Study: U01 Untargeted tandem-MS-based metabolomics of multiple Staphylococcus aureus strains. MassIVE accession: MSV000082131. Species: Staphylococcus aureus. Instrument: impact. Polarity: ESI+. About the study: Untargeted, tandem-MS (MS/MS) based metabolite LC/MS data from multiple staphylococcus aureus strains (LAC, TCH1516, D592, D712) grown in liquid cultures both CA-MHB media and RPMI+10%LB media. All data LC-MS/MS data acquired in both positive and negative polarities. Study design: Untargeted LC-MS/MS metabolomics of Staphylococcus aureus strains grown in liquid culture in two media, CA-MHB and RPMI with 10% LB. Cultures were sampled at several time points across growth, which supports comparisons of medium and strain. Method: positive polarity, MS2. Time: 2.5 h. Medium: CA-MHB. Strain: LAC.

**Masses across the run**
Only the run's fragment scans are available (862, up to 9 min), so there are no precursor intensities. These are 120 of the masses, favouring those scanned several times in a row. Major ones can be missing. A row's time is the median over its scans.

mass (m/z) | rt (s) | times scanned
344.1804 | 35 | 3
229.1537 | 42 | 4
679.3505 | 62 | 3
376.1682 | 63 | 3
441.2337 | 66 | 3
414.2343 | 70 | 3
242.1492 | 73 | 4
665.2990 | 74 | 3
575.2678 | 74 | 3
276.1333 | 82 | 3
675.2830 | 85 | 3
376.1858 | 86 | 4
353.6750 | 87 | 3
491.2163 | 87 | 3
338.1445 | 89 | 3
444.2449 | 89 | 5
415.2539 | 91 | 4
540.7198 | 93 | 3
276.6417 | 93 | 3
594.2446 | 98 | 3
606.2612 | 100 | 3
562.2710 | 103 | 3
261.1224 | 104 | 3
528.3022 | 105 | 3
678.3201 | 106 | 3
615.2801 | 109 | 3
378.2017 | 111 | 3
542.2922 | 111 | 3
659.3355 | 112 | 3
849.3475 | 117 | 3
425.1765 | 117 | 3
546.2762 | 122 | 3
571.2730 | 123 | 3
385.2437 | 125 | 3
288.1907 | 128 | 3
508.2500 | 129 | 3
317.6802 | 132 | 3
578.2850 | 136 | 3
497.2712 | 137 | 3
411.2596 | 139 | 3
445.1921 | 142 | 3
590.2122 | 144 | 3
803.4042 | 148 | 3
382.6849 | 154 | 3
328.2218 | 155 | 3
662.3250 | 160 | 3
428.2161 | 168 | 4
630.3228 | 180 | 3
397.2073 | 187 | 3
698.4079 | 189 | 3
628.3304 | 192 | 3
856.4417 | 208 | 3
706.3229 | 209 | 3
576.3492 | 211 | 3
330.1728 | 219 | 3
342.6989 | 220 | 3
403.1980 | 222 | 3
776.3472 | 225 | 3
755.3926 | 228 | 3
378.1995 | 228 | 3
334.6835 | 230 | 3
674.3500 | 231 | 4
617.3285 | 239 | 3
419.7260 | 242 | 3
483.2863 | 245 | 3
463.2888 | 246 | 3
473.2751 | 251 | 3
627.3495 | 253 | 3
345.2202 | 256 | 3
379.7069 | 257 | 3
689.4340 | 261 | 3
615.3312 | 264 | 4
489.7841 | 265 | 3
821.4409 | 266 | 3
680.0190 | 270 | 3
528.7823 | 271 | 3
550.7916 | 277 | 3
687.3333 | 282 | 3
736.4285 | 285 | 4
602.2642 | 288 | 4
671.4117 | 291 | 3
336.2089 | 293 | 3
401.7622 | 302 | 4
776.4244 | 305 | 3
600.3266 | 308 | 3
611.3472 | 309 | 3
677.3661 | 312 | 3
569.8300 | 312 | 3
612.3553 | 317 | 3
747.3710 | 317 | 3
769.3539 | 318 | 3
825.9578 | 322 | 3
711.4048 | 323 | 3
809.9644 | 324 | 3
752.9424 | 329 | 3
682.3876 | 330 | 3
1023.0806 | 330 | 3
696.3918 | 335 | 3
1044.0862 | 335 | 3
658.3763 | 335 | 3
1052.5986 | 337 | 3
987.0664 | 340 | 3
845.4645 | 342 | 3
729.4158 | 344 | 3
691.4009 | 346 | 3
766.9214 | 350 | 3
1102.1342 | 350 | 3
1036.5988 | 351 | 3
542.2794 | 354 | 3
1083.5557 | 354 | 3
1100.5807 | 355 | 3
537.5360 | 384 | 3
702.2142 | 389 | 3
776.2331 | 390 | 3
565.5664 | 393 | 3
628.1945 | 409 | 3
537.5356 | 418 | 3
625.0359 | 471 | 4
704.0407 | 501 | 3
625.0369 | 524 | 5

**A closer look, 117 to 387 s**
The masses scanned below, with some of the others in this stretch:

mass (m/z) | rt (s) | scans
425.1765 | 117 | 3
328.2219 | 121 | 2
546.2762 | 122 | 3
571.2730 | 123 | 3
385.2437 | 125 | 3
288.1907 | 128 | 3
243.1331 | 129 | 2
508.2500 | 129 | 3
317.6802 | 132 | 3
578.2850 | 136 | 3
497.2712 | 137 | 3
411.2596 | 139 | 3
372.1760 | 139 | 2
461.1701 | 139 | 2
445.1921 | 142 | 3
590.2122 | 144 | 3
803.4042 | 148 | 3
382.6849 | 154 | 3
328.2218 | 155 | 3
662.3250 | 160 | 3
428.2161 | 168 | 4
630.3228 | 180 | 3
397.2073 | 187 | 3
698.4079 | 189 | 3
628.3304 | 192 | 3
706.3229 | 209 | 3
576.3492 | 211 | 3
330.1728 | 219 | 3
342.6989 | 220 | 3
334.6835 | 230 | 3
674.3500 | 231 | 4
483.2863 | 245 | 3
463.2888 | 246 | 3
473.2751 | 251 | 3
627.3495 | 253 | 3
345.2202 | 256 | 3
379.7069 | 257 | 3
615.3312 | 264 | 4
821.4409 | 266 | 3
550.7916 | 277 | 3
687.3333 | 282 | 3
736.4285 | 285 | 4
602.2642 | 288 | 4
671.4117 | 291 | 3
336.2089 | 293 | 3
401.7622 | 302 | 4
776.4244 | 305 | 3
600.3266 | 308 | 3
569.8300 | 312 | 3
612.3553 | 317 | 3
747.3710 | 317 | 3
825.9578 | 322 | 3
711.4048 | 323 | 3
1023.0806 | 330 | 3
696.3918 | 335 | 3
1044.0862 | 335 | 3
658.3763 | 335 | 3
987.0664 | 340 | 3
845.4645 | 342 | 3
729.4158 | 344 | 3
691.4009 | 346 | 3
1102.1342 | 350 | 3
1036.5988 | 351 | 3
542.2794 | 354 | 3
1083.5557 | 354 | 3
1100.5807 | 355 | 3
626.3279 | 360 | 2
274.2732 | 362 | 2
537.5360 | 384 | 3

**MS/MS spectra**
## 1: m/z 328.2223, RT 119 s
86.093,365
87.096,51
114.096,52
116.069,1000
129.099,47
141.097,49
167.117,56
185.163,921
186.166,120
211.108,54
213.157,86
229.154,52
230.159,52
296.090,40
Likely formula C16H29N3O4 ([M+H]+, ion C16H30N3O4+). Estimated probability 0.95. Likely class: Carboxylic acids and derivatives.
Ranked candidates for C16H29N3O4 [M+H]+:
- Val-Leu-Pro, CC(C)CC(NC(=O)C(N)C(C)C)C(=O)N1CCCC1C(=O)O, p=0.29
- Val-Ile-Pro, CCC(C)C(NC(=O)C(N)C(C)C)C(=O)N1CCCC1C(=O)O, p=0.14
- Ile-Val-Pro, CCC(C)C(N)C(=O)NC(C(=O)N1CCCC1C(=O)O)C(C)C, p=0.06
- Leu-Val-Pro, CC(C)CC(N)C(=O)NC(C(=O)N1CCCC1C(=O)O)C(C)C, p=0.05
- none of these, p=0.46
Fragment ions:
- 116.069 C5H10NO2+
- 167.117 C9H15N2O+
- 185.163 C10H21N2O+
- 211.108 C10H15N2O3+
- 213.157 C11H21N2O2+
- 229.154 C11H21N2O3+ loss of C5H9NO

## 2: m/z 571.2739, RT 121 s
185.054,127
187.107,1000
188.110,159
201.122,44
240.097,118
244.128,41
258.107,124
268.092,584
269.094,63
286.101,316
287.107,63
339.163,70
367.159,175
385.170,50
Likely formula C24H38N6O10 ([M+H]+, ion C24H39N6O10+). Estimated probability 0.81.
Fragment ions:
- 187.107 C8H15N2O3+
- 201.122 C9H17N2O3+
- 240.097 C10H14N3O4+
- 244.128 C10H18N3O4+
- 258.107 C10H16N3O5+
- 268.092 C11H14N3O5+
- 286.101 C11H16N3O6+
- 385.170 C16H25N4O7+

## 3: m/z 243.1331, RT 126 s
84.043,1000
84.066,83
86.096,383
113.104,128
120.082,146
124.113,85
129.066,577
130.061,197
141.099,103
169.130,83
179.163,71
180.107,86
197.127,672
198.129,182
Likely formula C11H18N2O4 ([M+H]+, ion C11H19N2O4+). Estimated probability 0.85. Likely class: Carboxylic acids and derivatives.
Fragment ions:
- 86.096 C5H12N+
- 129.066 C5H9N2O2+
- 197.127 C10H17N2O2+ loss of CH2O2

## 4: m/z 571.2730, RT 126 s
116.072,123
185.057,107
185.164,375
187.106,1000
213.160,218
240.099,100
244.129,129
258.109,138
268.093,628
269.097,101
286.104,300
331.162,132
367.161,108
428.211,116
Likely formula C24H38N6O10 ([M+H]+, ion C24H39N6O10+). A better scan would help confirm this. Estimated probability 0.75.
Fragment ions:
- 185.057 C8H5N6+
- 185.164 C10H21N2O+
- 187.106 C8H15N2O3+
- 213.160 C11H21N2O2+
- 268.093 C11H14N3O5+
- 428.211 C18H30N5O7+

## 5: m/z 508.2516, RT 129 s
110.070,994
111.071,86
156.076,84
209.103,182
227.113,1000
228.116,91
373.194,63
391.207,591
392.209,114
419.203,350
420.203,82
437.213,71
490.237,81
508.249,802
Likely formula C22H33N7O7 ([M+H]+, ion C22H34N7O7+). Estimated probability 0.87. Likely class: Polypeptides.
Ranked candidates for C22H33N7O7 [M+H]+:
- CC(C)CC(NC(=O)CNC(=O)C1CCC(=O)N1)C(=O)NC(Cc1cnc[nH]1)C(=O)NC(C)C(=O)O (in silico), p=0.12
- CCC(C)C(NC(=O)CNC(=O)C1CCC(=O)N1)C(=O)NC(Cc1cnc[nH]1)C(=O)NC(C)C(=O)O (in silico), p=0.07
- none of these, p=0.81
Fragment ions:
- 110.070 C5H8N3+
- 156.076 C6H10N3O2+
- 391.207 C18H27N6O4+
- 419.203 C19H27N6O5+ loss of C3H7NO2
- 437.213 C19H29N6O6+ loss of C3H5NO
- 490.237 C22H32N7O6+ loss of H2O
- 508.249 C22H34N7O7+ (precursor)

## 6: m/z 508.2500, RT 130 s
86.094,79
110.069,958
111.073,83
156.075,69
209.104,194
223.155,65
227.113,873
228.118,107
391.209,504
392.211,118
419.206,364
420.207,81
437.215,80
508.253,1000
Likely formula C22H33N7O7 ([M+H]+, ion C22H34N7O7+). Estimated probability 0.88. Likely class: Polypeptides.
Ranked candidates for C22H33N7O7 [M+H]+:
- CC(C)CC(NC(=O)CNC(=O)C1CCC(=O)N1)C(=O)NC(Cc1cnc[nH]1)C(=O)NC(C)C(=O)O (in silico), p=0.12
- CCC(C)C(NC(=O)CNC(=O)C1CCC(=O)N1)C(=O)NC(Cc1cnc[nH]1)C(=O)NC(C)C(=O)O (in silico), p=0.07
- none of these, p=0.81
Fragment ions:
- 391.209 C18H27N6O4+
- 508.253 C22H34N7O7+ (precursor)

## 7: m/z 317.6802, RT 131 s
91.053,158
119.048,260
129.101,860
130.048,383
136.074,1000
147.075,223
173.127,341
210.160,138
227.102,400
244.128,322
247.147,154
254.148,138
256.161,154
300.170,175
Unassigned.

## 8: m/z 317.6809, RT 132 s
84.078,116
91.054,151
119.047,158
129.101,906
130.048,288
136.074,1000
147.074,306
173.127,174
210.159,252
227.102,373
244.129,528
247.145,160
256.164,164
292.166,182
By mass alone: 91.054 C7H7+. Commonly read as 91.054 (benzyl or tropylium), though other structures fit.

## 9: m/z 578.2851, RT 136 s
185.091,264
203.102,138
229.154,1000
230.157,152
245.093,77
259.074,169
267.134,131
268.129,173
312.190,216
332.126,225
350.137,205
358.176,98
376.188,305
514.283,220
Likely formula C24H43N5O9S ([M+H]+, ion C24H44N5O9S+). Estimated probability 0.87.
Fragment ions:
- 185.091 C8H13N2O3+
- 203.102 C8H15N2O4+
- 229.154 C11H21N2O3+
- 268.129 C12H18N3O4+
- 312.190 C15H26N3O4+
- 332.126 C13H22N3O5S+
- 350.137 C13H24N3O6S+
- 376.188 C16H30N3O5S+

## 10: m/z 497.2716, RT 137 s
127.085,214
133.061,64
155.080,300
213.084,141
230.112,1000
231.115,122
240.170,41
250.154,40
Tentatively CCC(C)C(NC(=O)C1CCCN1C(=O)CN)C(=O)N1CCCC1C(=O)NC(CC(N)=O)C(=O)O or a related isomer (C22H36N6O7, [M+H]+). Estimated probability 0.52. Likely class: Polypeptides.
Fragment ions:
- 127.085 C6H11N2O+
- 133.061 C4H9N2O3+
- 155.080 C7H11N2O2+
- 230.112 C9H16N3O4+
- 240.170 C12H22N3O2+

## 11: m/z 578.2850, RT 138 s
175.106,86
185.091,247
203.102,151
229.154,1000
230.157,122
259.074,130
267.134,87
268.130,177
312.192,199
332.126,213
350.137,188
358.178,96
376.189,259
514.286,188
Likely formula C24H43N5O9S ([M+H]+, ion C24H44N5O9S+). Estimated probability 0.87.
Fragment ions:
- 175.106 C7H15N2O3+
- 185.091 C8H13N2O3+
- 203.102 C8H15N2O4+
- 229.154 C11H21N2O3+
- 267.134 C13H19N2O4+
- 332.126 C13H22N3O5S+
- 350.137 C13H24N3O6S+

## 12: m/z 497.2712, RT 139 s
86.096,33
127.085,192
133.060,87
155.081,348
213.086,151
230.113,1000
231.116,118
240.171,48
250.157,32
Tentatively CCC(C)C(NC(=O)C1CCCN1C(=O)CN)C(=O)N1CCCC1C(=O)NC(CC(N)=O)C(=O)O or a related isomer (C22H36N6O7, [M+H]+). Estimated probability 0.52. Likely class: Polypeptides.
Fragment ions:
- 127.085 C6H11N2O+
- 133.060 C4H9N2O3+
- 155.081 C7H11N2O2+
- 230.113 C9H16N3O4+

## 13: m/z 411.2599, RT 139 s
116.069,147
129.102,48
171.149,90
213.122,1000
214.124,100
Likely CC(C)C(N)C(=O)NC(C(=O)N1CCCC1C(=O)N1CCCC1C(=O)O)C(C)C or a close isomer (C20H34N4O5, [M+H]+). Estimated probability 0.77. Likely class: Polypeptides.
Fragment ions:
- 129.102 C6H13N2O+
- 171.149 C9H19N2O+
- 213.122 C10H17N2O3+

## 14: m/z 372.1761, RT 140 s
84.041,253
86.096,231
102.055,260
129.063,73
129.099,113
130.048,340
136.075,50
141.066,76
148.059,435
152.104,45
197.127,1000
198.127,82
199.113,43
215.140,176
Likely formula C16H25N3O7 ([M+H]+, ion C16H26N3O7+). Estimated probability 0.89. Likely class: Polypeptides.
Ranked candidates:
- CC(C)CC(NC(=O)C1CCC(=O)N1)C(=O)NC(CCC(=O)O)C(=O)O as [M+H]+ (in silico), p=0.15
- Glu-Leu-Glu, CC(C)CC(NC(=O)C(N)CCC(=O)O)C(=O)NC(CCC(=O)O)C(=O)O as [M+H-H2O]+, p=0.10
- none of these, p=0.75
Fragment ions:
- 86.096 C5H12N+
- 102.055 C4H8NO2+
- 130.048 C5H8NO3+
- 136.075 C8H10NO+
- 141.066 C6H9N2O2+
- 148.059 C5H10NO4+
- 152.104 C4H14N3O3+
- 197.127 C10H17N2O2+
- 198.127 C14H16N+
- 215.140 C10H19N2O3+

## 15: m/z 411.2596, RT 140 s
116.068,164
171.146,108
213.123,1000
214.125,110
Likely CC(C)C(N)C(=O)NC(C(=O)N1CCCC1C(=O)N1CCCC1C(=O)O)C(C)C or a close isomer (C20H34N4O5, [M+H]+). Estimated probability 0.77. Likely class: Polypeptides.
Fragment ions:
- 213.123 C10H17N2O3+

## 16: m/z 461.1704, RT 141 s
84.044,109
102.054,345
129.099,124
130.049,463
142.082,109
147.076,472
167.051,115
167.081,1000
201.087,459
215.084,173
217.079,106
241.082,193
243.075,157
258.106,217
Likely formula C18H28N4O8S ([M+H]+, ion C18H29N4O8S+). A better scan would help confirm this. Estimated probability 0.82.
Ranked candidates for C18H28N4O8S [M+H]+:
- CSCCC(NC(=O)C1CCC(=O)N1)C(=O)NC(CCC(=O)O)C(=O)NC(C)C(=O)O (in silico), p=0.11
- none of these, p=0.89
Fragment ions:
- 84.044 C4H6NO+
- 102.054 C4H8NO2+
- 130.049 C5H8NO3+
- 147.076 C5H11N2O3+
- 167.051 C9H11OS+
- 167.081 C8H11N2O2+
- 201.087 C8H13N2O4+
- 217.079 C12H13N2S+

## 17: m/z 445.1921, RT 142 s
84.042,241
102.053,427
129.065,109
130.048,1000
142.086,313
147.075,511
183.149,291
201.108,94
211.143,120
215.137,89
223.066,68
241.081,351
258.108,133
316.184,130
By mass alone: 147.075 C5H11N2O3+.

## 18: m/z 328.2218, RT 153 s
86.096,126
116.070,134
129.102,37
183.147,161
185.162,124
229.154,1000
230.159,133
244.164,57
Tentatively Diprotin B, CC(C)CC(NC(=O)C1CCCN1C(=O)C(N)C(C)C)C(=O)O or a related isomer (C16H29N3O4, [M+H]+). Estimated probability 0.52.
Ranked candidates for C16H29N3O4 [M+H]+:
- Diprotin B, CC(C)CC(NC(=O)C1CCCN1C(=O)C(N)C(C)C)C(=O)O, p=0.26
- CCC(C)C(NC(=O)C1CCCN1C(=O)C(N)C(C)C)C(=O)O, p=0.14
- none of these, p=0.60
Fragment ions:
- 86.096 C5H12N+
- 116.070 C5H10NO2+
- 183.147 C10H19N2O+
- 229.154 C11H21N2O3+ loss of C5H9NO
- 244.164 C11H22N3O3+ loss of C5H8O

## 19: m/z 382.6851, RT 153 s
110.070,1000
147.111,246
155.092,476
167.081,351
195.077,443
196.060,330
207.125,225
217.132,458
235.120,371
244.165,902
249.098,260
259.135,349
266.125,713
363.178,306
By mass alone: 147.111 C6H15N2O2+.

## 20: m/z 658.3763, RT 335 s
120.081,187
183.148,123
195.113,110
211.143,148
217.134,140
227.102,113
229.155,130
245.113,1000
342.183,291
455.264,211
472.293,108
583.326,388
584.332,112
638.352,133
By mass alone: 120.081 C8H10N+. Commonly read as 120.081 (phenylalanine immonium), though other structures fit.

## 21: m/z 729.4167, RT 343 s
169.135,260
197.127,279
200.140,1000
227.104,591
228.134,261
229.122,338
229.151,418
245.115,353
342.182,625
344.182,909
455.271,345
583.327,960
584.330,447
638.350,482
Neutral losses: C3H9NO2 to 638.350.

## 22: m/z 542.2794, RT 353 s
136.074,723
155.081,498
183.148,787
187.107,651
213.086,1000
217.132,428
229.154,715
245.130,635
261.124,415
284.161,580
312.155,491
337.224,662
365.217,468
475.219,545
Not annotated.

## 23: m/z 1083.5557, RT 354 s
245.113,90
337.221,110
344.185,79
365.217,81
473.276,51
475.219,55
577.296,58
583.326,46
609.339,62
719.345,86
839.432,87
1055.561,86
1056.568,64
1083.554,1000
Neutral losses: CO to 1055.561.

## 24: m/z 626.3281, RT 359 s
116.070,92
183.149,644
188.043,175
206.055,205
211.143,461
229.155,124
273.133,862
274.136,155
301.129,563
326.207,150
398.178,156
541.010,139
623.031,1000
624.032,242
Likely formula C31H43N7O7 ([M+H]+, ion C31H44N7O7+). Estimated probability 0.94.
Fragment ions:
- 116.070 C5H10NO2+
- 183.149 C10H19N2O+
- 188.043 C9H6N3O2+
- 206.055 C9H8N3O3+
- 211.143 C11H19N2O2+

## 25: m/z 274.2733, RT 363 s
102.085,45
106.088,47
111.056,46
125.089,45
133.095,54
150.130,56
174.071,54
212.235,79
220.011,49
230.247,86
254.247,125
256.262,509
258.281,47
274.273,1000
Likely formula C16H35NO2 ([M+H]+, ion C16H36NO2+). Estimated probability 0.76.
Fragment ions:
- 212.235 C14H30N+ loss of C2H6O2
- 230.247 C14H32NO+ loss of C2H4O
- 256.262 C16H34NO+ loss of H2O
- 274.273 C16H36NO2+ (precursor)

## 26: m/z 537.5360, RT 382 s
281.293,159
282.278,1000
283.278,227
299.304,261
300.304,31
Tentatively N-[2-(hexadecanoylamino)ethyl]hexadecanamide, CCCCCCCCCCCCCCCC(=O)NCCNC(=O)CCCCCCCCCCCCCCC or a related isomer (C34H68N2O2, [M+H]+). Estimated probability 0.68. Likely class: Fatty Acyls.
Fragment ions:
- 281.293 C18H37N2+
- 282.278 C18H36NO+
- 299.304 C18H39N2O+

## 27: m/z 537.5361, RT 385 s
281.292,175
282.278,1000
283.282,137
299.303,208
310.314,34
Tentatively N-[2-(hexadecanoylamino)ethyl]hexadecanamide, CCCCCCCCCCCCCCCC(=O)NCCNC(=O)CCCCCCCCCCCCCCC or a related isomer (C34H68N2O2, [M+H]+). Estimated probability 0.67. Likely class: Fatty Acyls.
Fragment ions:
- 281.292 C18H37N2+
- 282.278 C18H36NO+
- 299.303 C18H39N2O+

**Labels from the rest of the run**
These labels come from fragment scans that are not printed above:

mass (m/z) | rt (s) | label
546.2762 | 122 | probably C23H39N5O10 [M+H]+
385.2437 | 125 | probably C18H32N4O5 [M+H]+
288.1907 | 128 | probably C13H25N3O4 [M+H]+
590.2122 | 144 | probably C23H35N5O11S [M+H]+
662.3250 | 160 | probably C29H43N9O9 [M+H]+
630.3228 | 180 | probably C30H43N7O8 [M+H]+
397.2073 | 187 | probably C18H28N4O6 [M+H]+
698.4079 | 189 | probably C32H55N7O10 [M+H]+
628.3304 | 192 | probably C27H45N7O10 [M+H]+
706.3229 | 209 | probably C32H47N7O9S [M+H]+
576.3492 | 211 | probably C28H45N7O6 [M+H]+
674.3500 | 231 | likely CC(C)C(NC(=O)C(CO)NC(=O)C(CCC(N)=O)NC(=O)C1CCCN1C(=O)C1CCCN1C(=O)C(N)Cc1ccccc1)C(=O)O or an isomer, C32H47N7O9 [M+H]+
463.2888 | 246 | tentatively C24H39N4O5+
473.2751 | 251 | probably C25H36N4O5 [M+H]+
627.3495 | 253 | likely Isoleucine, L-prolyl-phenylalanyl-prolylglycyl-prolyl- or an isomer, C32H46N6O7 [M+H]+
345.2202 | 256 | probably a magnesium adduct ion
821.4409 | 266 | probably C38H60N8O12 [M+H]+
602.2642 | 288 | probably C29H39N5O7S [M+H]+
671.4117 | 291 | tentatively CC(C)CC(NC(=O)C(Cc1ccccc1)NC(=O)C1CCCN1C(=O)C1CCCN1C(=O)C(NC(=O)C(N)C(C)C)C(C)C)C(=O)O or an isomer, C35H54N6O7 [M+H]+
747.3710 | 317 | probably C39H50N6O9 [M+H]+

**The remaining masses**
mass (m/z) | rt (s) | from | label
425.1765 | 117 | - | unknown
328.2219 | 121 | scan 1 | probably C16H29N3O4 [M+H]+
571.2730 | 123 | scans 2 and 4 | probably C24H38N6O10 [M+H]+
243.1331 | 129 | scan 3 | probably C11H18N2O4 [M+H]+
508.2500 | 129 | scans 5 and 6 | probably C22H33N7O7 [M+H]+
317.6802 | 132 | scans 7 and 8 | unknown
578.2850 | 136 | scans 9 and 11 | probably C24H43N5O9S [M+H]+
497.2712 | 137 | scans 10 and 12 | tentatively CCC(C)C(NC(=O)C1CCCN1C(=O)CN)C(=O)N1CCCC1C(=O)NC(CC(N)=O)C(=O)O or an isomer, C22H36N6O7 [M+H]+
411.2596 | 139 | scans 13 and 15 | likely CC(C)C(N)C(=O)NC(C(=O)N1CCCC1C(=O)N1CCCC1C(=O)O)C(C)C or an isomer, C20H34N4O5 [M+H]+
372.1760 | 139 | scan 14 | probably C16H25N3O7 [M+H]+
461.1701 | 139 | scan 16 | probably C18H28N4O8S [M+H]+
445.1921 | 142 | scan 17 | unknown
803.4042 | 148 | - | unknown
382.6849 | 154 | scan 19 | unknown
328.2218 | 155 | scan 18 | tentatively Diprotin B or an isomer, C16H29N3O4 [M+H]+
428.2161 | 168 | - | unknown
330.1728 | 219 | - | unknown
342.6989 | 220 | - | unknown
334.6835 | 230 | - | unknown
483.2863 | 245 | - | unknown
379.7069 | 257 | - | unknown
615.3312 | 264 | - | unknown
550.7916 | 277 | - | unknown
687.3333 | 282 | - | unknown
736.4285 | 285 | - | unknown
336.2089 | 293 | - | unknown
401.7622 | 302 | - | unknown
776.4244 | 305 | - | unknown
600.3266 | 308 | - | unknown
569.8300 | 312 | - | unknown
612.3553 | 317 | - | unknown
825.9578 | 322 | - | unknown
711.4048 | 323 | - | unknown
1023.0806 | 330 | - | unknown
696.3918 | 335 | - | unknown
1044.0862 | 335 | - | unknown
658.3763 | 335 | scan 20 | unknown
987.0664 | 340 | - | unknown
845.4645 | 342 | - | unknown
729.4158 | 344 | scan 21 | unknown
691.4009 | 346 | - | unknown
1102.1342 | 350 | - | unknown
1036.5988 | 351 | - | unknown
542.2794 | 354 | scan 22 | unknown
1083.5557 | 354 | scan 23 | unknown
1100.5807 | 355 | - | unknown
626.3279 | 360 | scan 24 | probably C31H43N7O7 [M+H]+
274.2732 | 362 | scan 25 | probably C16H35NO2 [M+H]+
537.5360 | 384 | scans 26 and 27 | tentatively N-[2-(hexadecanoylamino)ethyl]hexadecanamide or an isomer, C34H68N2O2 [M+H]+, usually a lab contaminant